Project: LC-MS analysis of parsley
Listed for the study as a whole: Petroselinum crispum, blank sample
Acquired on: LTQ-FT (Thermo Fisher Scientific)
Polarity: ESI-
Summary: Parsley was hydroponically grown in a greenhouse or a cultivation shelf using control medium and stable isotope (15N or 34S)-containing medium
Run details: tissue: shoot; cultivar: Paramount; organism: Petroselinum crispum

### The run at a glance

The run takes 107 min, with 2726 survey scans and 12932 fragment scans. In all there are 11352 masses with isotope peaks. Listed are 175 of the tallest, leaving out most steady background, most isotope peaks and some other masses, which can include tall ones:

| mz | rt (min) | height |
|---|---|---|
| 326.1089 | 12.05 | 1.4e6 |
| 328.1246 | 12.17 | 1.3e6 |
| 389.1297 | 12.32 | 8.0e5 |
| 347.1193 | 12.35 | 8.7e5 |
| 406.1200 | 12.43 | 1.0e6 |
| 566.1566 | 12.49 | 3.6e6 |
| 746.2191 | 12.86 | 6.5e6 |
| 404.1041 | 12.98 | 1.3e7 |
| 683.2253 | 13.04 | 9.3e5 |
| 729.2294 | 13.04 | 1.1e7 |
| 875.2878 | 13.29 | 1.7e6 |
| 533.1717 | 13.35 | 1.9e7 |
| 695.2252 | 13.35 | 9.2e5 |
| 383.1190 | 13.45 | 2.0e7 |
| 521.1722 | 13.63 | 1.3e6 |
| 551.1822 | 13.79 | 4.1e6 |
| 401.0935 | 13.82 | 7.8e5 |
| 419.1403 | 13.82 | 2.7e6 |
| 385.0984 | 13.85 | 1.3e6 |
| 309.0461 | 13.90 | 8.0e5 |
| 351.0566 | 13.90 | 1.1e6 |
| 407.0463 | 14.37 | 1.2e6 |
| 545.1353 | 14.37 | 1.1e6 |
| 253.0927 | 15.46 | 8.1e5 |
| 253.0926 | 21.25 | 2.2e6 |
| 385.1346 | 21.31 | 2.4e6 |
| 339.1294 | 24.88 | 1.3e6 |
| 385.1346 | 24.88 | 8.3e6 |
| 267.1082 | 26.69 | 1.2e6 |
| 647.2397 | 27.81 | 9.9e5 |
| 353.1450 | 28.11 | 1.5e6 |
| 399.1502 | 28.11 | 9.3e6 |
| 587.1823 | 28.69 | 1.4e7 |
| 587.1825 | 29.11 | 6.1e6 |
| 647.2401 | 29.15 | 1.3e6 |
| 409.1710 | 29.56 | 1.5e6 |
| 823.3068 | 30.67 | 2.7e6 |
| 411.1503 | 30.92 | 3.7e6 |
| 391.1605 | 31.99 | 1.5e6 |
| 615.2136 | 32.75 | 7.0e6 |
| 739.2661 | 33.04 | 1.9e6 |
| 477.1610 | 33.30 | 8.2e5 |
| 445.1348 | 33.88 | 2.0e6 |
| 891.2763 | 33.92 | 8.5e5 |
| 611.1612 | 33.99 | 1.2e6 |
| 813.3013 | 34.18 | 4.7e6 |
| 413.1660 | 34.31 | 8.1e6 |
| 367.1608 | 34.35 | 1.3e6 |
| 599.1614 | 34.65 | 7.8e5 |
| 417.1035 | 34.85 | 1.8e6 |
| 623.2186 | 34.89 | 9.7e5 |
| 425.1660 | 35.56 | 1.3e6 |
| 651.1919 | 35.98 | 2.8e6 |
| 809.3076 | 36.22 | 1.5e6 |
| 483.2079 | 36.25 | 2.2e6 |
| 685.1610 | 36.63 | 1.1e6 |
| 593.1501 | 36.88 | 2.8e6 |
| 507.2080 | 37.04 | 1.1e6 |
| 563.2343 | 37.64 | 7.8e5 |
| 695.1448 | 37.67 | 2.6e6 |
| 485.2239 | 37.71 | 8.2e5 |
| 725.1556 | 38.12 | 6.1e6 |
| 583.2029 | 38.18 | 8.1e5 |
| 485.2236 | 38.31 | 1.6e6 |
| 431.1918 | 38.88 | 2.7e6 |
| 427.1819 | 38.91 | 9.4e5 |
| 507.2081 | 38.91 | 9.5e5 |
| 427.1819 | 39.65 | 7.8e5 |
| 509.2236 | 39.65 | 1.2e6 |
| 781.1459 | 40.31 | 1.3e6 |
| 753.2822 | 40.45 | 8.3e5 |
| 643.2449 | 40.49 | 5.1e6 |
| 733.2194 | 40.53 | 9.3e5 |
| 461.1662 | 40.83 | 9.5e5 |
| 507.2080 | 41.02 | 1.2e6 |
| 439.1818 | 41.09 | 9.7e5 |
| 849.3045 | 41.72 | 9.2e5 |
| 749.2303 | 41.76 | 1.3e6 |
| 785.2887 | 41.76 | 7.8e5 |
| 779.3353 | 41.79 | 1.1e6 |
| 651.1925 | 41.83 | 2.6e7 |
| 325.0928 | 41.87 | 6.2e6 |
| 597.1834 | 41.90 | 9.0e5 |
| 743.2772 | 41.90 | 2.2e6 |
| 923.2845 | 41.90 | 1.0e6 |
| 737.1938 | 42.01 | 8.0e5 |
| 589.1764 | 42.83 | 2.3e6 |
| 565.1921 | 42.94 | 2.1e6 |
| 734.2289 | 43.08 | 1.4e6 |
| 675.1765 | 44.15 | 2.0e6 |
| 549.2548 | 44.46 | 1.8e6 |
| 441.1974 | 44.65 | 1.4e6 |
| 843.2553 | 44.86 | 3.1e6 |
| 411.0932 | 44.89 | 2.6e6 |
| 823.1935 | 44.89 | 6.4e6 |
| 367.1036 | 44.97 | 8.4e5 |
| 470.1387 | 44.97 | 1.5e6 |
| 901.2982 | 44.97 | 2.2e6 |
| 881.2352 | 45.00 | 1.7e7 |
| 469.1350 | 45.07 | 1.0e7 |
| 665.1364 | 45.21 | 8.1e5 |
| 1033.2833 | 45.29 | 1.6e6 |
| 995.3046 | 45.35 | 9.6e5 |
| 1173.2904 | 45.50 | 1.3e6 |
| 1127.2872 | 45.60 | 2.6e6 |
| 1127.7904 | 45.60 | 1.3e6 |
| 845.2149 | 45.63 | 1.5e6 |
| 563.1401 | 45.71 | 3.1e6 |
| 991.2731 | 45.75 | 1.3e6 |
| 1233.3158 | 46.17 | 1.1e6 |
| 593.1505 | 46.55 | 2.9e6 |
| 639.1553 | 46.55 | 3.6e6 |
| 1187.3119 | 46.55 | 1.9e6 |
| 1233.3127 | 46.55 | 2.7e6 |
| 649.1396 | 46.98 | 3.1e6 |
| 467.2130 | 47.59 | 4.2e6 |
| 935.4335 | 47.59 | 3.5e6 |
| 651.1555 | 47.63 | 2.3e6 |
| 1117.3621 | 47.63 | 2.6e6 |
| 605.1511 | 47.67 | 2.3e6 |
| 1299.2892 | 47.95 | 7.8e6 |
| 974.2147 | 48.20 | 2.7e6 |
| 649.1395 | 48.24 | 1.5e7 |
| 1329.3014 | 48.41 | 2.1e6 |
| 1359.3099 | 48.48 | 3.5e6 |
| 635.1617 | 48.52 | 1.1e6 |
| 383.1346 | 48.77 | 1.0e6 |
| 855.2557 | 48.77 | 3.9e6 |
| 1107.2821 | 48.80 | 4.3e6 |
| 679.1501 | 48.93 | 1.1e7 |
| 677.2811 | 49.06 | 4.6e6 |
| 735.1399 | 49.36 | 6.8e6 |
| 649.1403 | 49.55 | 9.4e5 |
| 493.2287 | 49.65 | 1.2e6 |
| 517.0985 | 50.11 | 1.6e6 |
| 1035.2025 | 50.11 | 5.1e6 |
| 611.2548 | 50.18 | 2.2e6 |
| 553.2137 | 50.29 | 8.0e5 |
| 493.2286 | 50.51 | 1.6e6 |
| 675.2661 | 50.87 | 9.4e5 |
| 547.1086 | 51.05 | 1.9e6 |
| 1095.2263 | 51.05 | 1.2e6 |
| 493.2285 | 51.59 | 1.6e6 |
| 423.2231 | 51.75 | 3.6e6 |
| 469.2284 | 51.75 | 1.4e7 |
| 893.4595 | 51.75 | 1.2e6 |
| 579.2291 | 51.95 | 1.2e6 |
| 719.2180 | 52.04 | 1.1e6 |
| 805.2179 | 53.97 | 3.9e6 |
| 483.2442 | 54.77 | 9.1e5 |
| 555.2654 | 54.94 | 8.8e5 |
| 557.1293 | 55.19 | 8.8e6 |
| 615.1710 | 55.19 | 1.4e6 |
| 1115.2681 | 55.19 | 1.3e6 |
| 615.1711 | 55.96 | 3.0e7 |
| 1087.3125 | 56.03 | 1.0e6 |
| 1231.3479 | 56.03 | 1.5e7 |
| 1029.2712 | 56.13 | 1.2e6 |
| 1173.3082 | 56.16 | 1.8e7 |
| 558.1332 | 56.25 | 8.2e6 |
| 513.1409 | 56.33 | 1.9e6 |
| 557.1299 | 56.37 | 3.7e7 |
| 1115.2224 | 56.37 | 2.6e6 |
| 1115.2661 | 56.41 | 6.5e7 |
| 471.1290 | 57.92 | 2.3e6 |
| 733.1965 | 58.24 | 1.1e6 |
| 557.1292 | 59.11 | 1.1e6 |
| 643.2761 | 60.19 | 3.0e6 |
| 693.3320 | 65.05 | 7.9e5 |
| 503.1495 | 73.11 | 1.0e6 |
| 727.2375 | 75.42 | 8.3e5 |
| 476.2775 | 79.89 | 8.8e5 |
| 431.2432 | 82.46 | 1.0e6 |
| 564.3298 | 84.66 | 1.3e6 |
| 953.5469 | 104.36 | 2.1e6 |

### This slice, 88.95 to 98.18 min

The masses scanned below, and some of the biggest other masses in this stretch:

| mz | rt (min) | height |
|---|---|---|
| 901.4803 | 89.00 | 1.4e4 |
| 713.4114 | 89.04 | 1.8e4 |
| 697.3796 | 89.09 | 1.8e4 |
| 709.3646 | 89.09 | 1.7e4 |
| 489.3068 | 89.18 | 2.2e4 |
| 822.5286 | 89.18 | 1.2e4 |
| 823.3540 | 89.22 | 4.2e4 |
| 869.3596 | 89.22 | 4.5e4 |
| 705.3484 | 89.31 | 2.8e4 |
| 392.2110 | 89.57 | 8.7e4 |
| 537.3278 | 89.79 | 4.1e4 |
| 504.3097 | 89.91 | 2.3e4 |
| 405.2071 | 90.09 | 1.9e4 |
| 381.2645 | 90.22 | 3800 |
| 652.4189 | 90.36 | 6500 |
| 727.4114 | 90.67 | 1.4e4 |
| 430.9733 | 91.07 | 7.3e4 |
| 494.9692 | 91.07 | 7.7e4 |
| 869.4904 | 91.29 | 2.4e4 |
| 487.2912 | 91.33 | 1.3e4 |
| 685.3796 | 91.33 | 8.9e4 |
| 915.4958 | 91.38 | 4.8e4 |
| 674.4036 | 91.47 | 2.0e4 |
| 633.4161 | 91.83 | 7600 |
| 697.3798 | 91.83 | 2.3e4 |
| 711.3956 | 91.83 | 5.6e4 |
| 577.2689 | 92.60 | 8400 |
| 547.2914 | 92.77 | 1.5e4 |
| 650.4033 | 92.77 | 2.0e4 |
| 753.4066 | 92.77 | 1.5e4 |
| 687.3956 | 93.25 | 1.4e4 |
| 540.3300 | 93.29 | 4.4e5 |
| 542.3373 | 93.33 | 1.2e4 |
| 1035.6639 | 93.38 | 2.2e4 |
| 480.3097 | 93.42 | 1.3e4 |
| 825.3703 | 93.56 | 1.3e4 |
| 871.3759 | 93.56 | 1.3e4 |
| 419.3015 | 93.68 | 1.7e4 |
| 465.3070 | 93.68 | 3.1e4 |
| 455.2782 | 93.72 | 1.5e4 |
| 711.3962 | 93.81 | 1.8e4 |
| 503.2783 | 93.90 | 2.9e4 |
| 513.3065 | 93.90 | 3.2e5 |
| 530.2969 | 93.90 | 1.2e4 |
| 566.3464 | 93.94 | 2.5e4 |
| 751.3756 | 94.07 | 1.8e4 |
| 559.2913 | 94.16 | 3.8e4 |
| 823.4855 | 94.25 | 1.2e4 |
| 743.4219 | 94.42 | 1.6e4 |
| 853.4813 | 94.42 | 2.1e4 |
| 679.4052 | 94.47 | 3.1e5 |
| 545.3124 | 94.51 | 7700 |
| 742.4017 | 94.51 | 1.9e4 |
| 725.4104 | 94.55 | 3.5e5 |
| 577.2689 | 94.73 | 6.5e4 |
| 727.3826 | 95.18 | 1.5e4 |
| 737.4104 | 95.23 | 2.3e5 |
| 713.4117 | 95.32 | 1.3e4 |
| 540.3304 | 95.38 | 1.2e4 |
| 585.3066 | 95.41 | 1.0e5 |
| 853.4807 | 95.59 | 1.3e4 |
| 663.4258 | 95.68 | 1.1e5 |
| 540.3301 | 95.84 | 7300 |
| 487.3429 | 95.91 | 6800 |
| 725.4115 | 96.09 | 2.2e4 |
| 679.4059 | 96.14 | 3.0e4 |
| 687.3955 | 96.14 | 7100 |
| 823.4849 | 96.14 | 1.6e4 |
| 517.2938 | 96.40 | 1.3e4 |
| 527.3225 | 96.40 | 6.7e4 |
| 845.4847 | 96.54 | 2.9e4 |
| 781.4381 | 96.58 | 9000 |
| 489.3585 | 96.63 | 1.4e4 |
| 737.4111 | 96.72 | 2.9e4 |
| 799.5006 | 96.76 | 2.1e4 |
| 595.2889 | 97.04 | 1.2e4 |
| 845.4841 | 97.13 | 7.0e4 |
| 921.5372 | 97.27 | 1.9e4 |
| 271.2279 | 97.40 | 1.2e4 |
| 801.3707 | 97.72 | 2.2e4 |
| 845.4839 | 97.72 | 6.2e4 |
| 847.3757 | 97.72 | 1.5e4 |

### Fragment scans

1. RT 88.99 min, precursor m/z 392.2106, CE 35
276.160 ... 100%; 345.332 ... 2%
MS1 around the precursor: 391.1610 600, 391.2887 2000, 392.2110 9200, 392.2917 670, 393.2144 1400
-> Ranked ion formulas (unconfirmed): C18H34NO6S- 0.34. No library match.

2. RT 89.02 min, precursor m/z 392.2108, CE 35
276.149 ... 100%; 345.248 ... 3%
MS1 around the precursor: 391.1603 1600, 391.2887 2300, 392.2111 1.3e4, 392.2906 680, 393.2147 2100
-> Ranked ion formulas (unconfirmed): C20H31N3O3P- 0.31; C21H31ClN3O2- 0.20. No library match.

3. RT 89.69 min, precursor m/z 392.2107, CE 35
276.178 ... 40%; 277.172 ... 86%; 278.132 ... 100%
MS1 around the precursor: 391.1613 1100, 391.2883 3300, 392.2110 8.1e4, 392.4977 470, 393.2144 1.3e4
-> Tentative composition C18H34NO6S-. This scan alone may not settle the call. Confidence 0.78.

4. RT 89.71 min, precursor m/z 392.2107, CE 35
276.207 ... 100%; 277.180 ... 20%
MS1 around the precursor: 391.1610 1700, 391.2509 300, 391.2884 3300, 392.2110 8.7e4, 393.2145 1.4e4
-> Tentative composition C18H34NO6S-. This scan alone may not settle the call. Some main peaks are unassigned, so the spectrum may be mixed.

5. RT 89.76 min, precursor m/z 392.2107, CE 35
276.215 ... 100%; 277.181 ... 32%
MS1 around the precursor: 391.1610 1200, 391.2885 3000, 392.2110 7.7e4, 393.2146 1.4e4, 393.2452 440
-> Tentative composition C18H34NO6S-. This scan alone may not settle the call.

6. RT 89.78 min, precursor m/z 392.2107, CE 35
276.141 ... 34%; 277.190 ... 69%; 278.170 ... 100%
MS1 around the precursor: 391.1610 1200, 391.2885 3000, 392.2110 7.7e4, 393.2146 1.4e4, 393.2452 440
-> Tentative composition C18H34NO6S-. This scan alone may not settle the call. Confidence 0.78.

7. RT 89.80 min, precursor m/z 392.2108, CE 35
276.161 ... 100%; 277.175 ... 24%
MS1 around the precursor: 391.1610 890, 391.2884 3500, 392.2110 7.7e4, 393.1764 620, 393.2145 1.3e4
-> Tentative composition C18H34NO6S-. This scan alone may not settle the call. Confidence 0.78.
Peak formulas, by exact mass:
276.161 C16H22NO3-

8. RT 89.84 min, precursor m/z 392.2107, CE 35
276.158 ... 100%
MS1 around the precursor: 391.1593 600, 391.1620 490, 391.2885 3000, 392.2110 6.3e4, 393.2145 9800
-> Tentative composition C18H34NO6S-. This scan alone may not settle the call. Confidence 0.78.

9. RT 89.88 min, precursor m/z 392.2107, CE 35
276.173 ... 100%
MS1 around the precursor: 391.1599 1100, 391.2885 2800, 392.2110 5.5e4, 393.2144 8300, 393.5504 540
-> Tentative composition C18H34NO6S-. This scan alone may not settle the call. Confidence 0.78.
Peak formulas, by exact mass:
276.173 C17H24O3-•

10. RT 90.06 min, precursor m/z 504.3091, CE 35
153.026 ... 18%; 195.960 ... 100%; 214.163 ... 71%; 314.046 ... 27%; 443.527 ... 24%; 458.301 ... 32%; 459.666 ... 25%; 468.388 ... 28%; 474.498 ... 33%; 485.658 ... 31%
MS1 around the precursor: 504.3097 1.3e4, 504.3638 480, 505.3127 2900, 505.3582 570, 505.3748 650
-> Tentative composition C25H47NO7P-. Some main peaks are unassigned, so the spectrum may be mixed.

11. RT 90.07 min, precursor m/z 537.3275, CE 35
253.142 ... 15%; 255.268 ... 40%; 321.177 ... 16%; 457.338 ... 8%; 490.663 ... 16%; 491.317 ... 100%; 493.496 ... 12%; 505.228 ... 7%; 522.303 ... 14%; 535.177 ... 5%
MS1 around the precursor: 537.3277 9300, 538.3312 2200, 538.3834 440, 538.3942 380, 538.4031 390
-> Tentative composition C26H49O11-.

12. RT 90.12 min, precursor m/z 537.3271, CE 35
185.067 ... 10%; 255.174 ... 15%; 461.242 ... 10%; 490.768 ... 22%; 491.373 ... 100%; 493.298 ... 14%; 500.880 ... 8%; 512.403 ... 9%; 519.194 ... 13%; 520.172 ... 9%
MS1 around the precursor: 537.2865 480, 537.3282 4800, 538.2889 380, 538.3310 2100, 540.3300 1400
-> Tentative composition C26H49O11-. This scan alone may not settle the call. Some main peaks are unassigned, so the spectrum may be mixed.

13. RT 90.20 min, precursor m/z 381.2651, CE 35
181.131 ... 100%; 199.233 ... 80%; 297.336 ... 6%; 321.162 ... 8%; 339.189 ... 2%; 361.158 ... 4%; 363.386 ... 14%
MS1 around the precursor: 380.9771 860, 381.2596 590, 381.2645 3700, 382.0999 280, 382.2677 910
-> Tentative composition C22H37O5-. This scan alone may not settle the call. Some main peaks are unassigned, so the spectrum may be mixed.

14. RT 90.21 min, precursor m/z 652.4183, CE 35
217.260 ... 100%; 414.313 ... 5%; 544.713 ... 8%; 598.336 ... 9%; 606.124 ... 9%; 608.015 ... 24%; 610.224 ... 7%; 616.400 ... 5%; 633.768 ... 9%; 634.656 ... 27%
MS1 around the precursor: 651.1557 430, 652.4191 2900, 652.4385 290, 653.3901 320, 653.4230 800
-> Tentative composition C32H63NO10P-. Some main peaks are unassigned, so the spectrum may be mixed.

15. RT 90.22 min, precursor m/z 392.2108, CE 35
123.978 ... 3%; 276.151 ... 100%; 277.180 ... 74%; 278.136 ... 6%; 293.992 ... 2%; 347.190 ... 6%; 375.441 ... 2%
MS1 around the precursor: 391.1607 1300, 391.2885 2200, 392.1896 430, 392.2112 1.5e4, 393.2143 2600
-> Ranked ion formulas (unconfirmed): C20H31N3O3P- 0.48. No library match.

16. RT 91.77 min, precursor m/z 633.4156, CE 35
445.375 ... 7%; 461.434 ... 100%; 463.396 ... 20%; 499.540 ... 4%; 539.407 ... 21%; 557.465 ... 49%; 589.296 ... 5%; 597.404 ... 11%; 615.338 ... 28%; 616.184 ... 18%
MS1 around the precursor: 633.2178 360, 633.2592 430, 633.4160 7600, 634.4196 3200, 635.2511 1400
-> Ranked ion formulas (unconfirmed): C32H63N2O6P2- 0.08. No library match.

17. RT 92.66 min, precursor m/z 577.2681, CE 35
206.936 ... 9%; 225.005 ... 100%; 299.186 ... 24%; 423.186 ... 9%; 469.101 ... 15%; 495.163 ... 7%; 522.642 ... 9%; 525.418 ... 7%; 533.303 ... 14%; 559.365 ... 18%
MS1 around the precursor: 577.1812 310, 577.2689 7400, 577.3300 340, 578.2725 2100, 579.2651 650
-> Ranked ion formulas (unconfirmed): C27H45O11S- 0.20. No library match.

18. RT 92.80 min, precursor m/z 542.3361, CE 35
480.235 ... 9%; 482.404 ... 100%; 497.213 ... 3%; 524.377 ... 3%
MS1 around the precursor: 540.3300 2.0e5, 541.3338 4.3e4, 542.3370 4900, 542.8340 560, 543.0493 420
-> Tentative composition C25H51NO9P-. The selected precursor is its M+2 isotope peak.

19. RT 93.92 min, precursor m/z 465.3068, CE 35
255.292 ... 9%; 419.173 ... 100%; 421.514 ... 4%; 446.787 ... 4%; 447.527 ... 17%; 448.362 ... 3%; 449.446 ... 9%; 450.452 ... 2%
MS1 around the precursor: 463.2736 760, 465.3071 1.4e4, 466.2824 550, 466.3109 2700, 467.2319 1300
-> Tentative composition C23H45O9-. Another ion of the same compound would help confirm this. Some main peaks are unassigned, so the spectrum may be mixed.

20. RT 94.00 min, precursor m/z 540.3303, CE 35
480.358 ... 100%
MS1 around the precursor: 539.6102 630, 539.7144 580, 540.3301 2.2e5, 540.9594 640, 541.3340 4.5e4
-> Tentative composition C25H51NO9P-. This scan alone may not settle the call.

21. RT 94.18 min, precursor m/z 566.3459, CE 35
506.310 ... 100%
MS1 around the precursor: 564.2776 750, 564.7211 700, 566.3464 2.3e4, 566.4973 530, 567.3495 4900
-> Tentative composition C27H53NO9P-. This scan alone may not settle the call. Some main peaks are unassigned, so the spectrum may be mixed.

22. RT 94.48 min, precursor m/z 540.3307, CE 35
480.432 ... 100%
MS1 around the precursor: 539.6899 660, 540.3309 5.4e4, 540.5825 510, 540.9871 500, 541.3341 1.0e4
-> Tentative composition C25H51NO9P-. This scan alone may not settle the call. Some main peaks are unassigned, so the spectrum may be mixed.

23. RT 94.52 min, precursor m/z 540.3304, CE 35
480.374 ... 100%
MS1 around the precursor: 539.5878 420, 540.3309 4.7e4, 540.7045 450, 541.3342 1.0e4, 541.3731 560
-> Tentative composition C25H51NO9P-. This scan alone may not settle the call. Some main peaks are unassigned, so the spectrum may be mixed.

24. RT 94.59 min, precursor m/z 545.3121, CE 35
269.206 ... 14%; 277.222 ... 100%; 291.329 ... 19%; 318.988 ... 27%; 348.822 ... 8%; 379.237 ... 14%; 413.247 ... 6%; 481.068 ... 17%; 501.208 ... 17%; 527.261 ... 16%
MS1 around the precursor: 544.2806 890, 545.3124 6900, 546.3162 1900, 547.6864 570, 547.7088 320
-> Ranked ion formulas (unconfirmed): C26H50N4O2PS2- 0.14. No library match.

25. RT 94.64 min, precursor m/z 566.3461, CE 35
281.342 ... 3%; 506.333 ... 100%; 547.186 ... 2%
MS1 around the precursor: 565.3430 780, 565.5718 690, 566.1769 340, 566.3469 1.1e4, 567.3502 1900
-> Tentative composition C27H53NO9P-.

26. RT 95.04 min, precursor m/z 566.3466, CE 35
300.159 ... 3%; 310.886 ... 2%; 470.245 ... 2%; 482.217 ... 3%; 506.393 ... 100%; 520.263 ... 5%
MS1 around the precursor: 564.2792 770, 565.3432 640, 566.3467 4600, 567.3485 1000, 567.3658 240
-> Tentative composition C27H53NO9P-. This scan alone may not settle the call. Some main peaks are unassigned, so the spectrum may be mixed.

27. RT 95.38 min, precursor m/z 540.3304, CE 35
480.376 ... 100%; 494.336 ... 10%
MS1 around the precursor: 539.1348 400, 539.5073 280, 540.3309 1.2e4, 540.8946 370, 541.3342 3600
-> Tentative composition C25H51NO9P-. Some main peaks are unassigned, so the spectrum may be mixed.

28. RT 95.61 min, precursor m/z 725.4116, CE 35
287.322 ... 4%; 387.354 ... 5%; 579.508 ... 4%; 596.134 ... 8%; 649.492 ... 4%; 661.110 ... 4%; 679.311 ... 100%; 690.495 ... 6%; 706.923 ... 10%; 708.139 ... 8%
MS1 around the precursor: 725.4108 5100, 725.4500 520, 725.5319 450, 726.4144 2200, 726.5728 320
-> Tentative composition C38H61O13-. Some main peaks are unassigned, so the spectrum may be mixed.

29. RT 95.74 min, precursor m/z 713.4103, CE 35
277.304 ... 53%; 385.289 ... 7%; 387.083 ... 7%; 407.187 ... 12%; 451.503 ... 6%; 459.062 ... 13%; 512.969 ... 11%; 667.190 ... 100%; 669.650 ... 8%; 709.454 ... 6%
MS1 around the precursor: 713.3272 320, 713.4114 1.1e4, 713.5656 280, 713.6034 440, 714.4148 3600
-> Tentative composition C37H61O13-. Some main peaks are unassigned, so the spectrum may be mixed.

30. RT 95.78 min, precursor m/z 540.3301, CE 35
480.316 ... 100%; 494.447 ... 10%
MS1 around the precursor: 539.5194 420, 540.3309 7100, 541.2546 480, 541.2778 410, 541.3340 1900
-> Ion formula C25H51NO9P-; adduct and structure open.

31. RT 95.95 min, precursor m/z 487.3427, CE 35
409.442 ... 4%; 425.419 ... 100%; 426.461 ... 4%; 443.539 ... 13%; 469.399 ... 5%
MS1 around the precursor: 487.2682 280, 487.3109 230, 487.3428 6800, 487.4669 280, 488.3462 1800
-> Tentative composition C30H47O5-. Some main peaks are unassigned, so the spectrum may be mixed.

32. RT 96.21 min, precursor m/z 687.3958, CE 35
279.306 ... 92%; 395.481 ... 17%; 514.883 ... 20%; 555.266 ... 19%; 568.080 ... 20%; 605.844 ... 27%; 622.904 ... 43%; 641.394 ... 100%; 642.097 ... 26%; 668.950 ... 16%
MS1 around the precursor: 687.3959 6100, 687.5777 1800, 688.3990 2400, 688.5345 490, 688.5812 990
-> Tentative composition C35H59O13-. Some main peaks are unassigned, so the spectrum may be mixed.

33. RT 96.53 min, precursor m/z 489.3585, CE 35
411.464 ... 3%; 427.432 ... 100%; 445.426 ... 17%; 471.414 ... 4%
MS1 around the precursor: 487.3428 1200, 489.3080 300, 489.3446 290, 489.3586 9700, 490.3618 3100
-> Tentative composition C30H49O5-. Some main peaks are unassigned, so the spectrum may be mixed.

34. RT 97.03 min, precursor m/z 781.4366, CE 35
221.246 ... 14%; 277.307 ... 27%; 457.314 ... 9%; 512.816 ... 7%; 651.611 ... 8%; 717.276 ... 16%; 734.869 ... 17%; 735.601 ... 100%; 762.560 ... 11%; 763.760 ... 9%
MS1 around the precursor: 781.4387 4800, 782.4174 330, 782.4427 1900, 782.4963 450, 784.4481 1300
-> Tentative composition C41H65O14-. This scan alone may not settle the call. Some main peaks are unassigned, so the spectrum may be mixed.

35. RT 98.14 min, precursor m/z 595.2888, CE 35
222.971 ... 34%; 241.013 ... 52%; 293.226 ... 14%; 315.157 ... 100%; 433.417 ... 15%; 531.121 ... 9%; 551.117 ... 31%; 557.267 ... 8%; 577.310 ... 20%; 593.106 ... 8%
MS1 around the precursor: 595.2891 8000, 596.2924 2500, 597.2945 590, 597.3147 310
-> Tentative composition C27H48O12P-.

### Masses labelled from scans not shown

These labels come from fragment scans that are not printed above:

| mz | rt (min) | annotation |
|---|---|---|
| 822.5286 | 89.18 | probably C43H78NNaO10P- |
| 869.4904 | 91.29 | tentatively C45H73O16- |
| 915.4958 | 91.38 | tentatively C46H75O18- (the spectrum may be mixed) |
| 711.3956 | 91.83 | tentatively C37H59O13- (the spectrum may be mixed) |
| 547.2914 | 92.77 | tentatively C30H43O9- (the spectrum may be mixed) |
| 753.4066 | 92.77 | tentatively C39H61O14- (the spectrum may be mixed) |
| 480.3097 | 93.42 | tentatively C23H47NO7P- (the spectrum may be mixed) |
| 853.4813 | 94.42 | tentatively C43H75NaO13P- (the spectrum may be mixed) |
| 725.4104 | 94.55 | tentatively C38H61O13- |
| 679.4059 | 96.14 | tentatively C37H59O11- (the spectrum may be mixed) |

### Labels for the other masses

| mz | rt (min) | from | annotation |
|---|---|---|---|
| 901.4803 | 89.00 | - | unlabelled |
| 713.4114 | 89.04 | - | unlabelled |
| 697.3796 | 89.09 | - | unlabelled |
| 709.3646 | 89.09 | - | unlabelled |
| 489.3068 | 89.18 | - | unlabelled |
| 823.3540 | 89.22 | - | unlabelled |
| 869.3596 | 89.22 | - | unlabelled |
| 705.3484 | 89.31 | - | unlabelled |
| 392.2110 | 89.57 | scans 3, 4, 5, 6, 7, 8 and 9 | tentatively C18H34NO6S- |
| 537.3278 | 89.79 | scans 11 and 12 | tentatively C26H49O11- |
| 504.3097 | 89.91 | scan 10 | tentatively C25H47NO7P- (the spectrum may be mixed) |
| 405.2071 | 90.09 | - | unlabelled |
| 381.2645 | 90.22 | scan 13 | tentatively C22H37O5- (the spectrum may be mixed) |
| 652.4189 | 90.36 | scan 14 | tentatively C32H63NO10P- (the spectrum may be mixed) |
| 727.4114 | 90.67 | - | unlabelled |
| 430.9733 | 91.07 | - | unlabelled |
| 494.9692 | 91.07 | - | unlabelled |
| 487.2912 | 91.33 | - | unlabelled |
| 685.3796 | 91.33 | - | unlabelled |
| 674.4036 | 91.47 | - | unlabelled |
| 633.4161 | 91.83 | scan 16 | unlabelled |
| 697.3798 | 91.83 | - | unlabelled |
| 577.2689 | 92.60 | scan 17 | unlabelled |
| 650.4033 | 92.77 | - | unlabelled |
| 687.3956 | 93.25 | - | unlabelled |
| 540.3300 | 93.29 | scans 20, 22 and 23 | tentatively C25H51NO9P- |
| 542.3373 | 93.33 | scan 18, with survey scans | probably an isotope peak of 540.3300 |
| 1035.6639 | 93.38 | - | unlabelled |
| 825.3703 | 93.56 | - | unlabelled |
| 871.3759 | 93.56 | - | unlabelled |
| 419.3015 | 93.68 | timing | probably [M-H]- of the molecule that gives 465.3070 (tentatively C22H44O7) |
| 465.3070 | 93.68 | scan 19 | tentatively C23H45O9- (the spectrum may be mixed), which with 419.3015 and 455.2782 fits [M+HCOO]- of C22H44O7 |
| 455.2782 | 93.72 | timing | probably [M+Cl]- of the molecule that gives 465.3070 (tentatively C22H44O7) |
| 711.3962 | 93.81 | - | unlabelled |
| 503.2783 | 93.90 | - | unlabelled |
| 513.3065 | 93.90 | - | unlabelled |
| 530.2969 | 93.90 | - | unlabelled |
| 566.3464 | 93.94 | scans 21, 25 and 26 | tentatively C27H53NO9P- (the spectrum may be mixed) |
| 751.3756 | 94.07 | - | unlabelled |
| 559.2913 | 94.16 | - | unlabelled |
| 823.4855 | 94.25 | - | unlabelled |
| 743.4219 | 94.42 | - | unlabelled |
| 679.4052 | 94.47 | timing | probably [M-H]- of the molecule that gives 725.4104 (tentatively C37H60O11) |
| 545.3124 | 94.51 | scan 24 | unlabelled |
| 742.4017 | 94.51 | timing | probably [M+NO3]- of the molecule that gives 725.4104 (tentatively C37H60O11) |
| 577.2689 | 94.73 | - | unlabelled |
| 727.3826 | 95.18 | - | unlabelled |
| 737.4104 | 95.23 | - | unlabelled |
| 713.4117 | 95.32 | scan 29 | tentatively C37H61O13- (the spectrum may be mixed) |
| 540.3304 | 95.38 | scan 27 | tentatively C25H51NO9P- (the spectrum may be mixed) |
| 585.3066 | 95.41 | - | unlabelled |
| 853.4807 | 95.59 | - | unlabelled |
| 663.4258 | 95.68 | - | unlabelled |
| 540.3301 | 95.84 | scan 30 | probably C25H51NO9P- |
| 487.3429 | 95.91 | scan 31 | tentatively C30H47O5- (the spectrum may be mixed) |
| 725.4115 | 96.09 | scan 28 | tentatively C38H61O13- (the spectrum may be mixed) |
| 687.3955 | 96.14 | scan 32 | tentatively C35H59O13- (the spectrum may be mixed) |
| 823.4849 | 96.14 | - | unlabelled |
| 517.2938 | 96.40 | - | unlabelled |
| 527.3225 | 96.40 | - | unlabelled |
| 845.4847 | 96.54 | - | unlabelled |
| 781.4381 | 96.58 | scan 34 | tentatively C41H65O14- (the spectrum may be mixed) |
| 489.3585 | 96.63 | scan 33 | tentatively C30H49O5- (the spectrum may be mixed) |
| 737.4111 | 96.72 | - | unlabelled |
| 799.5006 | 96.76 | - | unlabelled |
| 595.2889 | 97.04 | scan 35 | tentatively C27H48O12P- |
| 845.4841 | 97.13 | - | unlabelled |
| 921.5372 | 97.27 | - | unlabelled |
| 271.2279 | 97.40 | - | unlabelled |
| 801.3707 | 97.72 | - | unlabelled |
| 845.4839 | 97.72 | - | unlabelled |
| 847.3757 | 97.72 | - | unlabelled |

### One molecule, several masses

- At 93.68 min, 3 masses probably come from one molecule, C22H44O7: 465.3070 [M+HCOO]-, 419.3015 [M-H]- and 455.2782 [M+Cl]-.
- At 94.55 min, 3 masses probably come from one molecule, C37H60O11: 725.4104 [M+HCOO]-, 679.4052 [M-H]- and 742.4017 [M+NO3]-.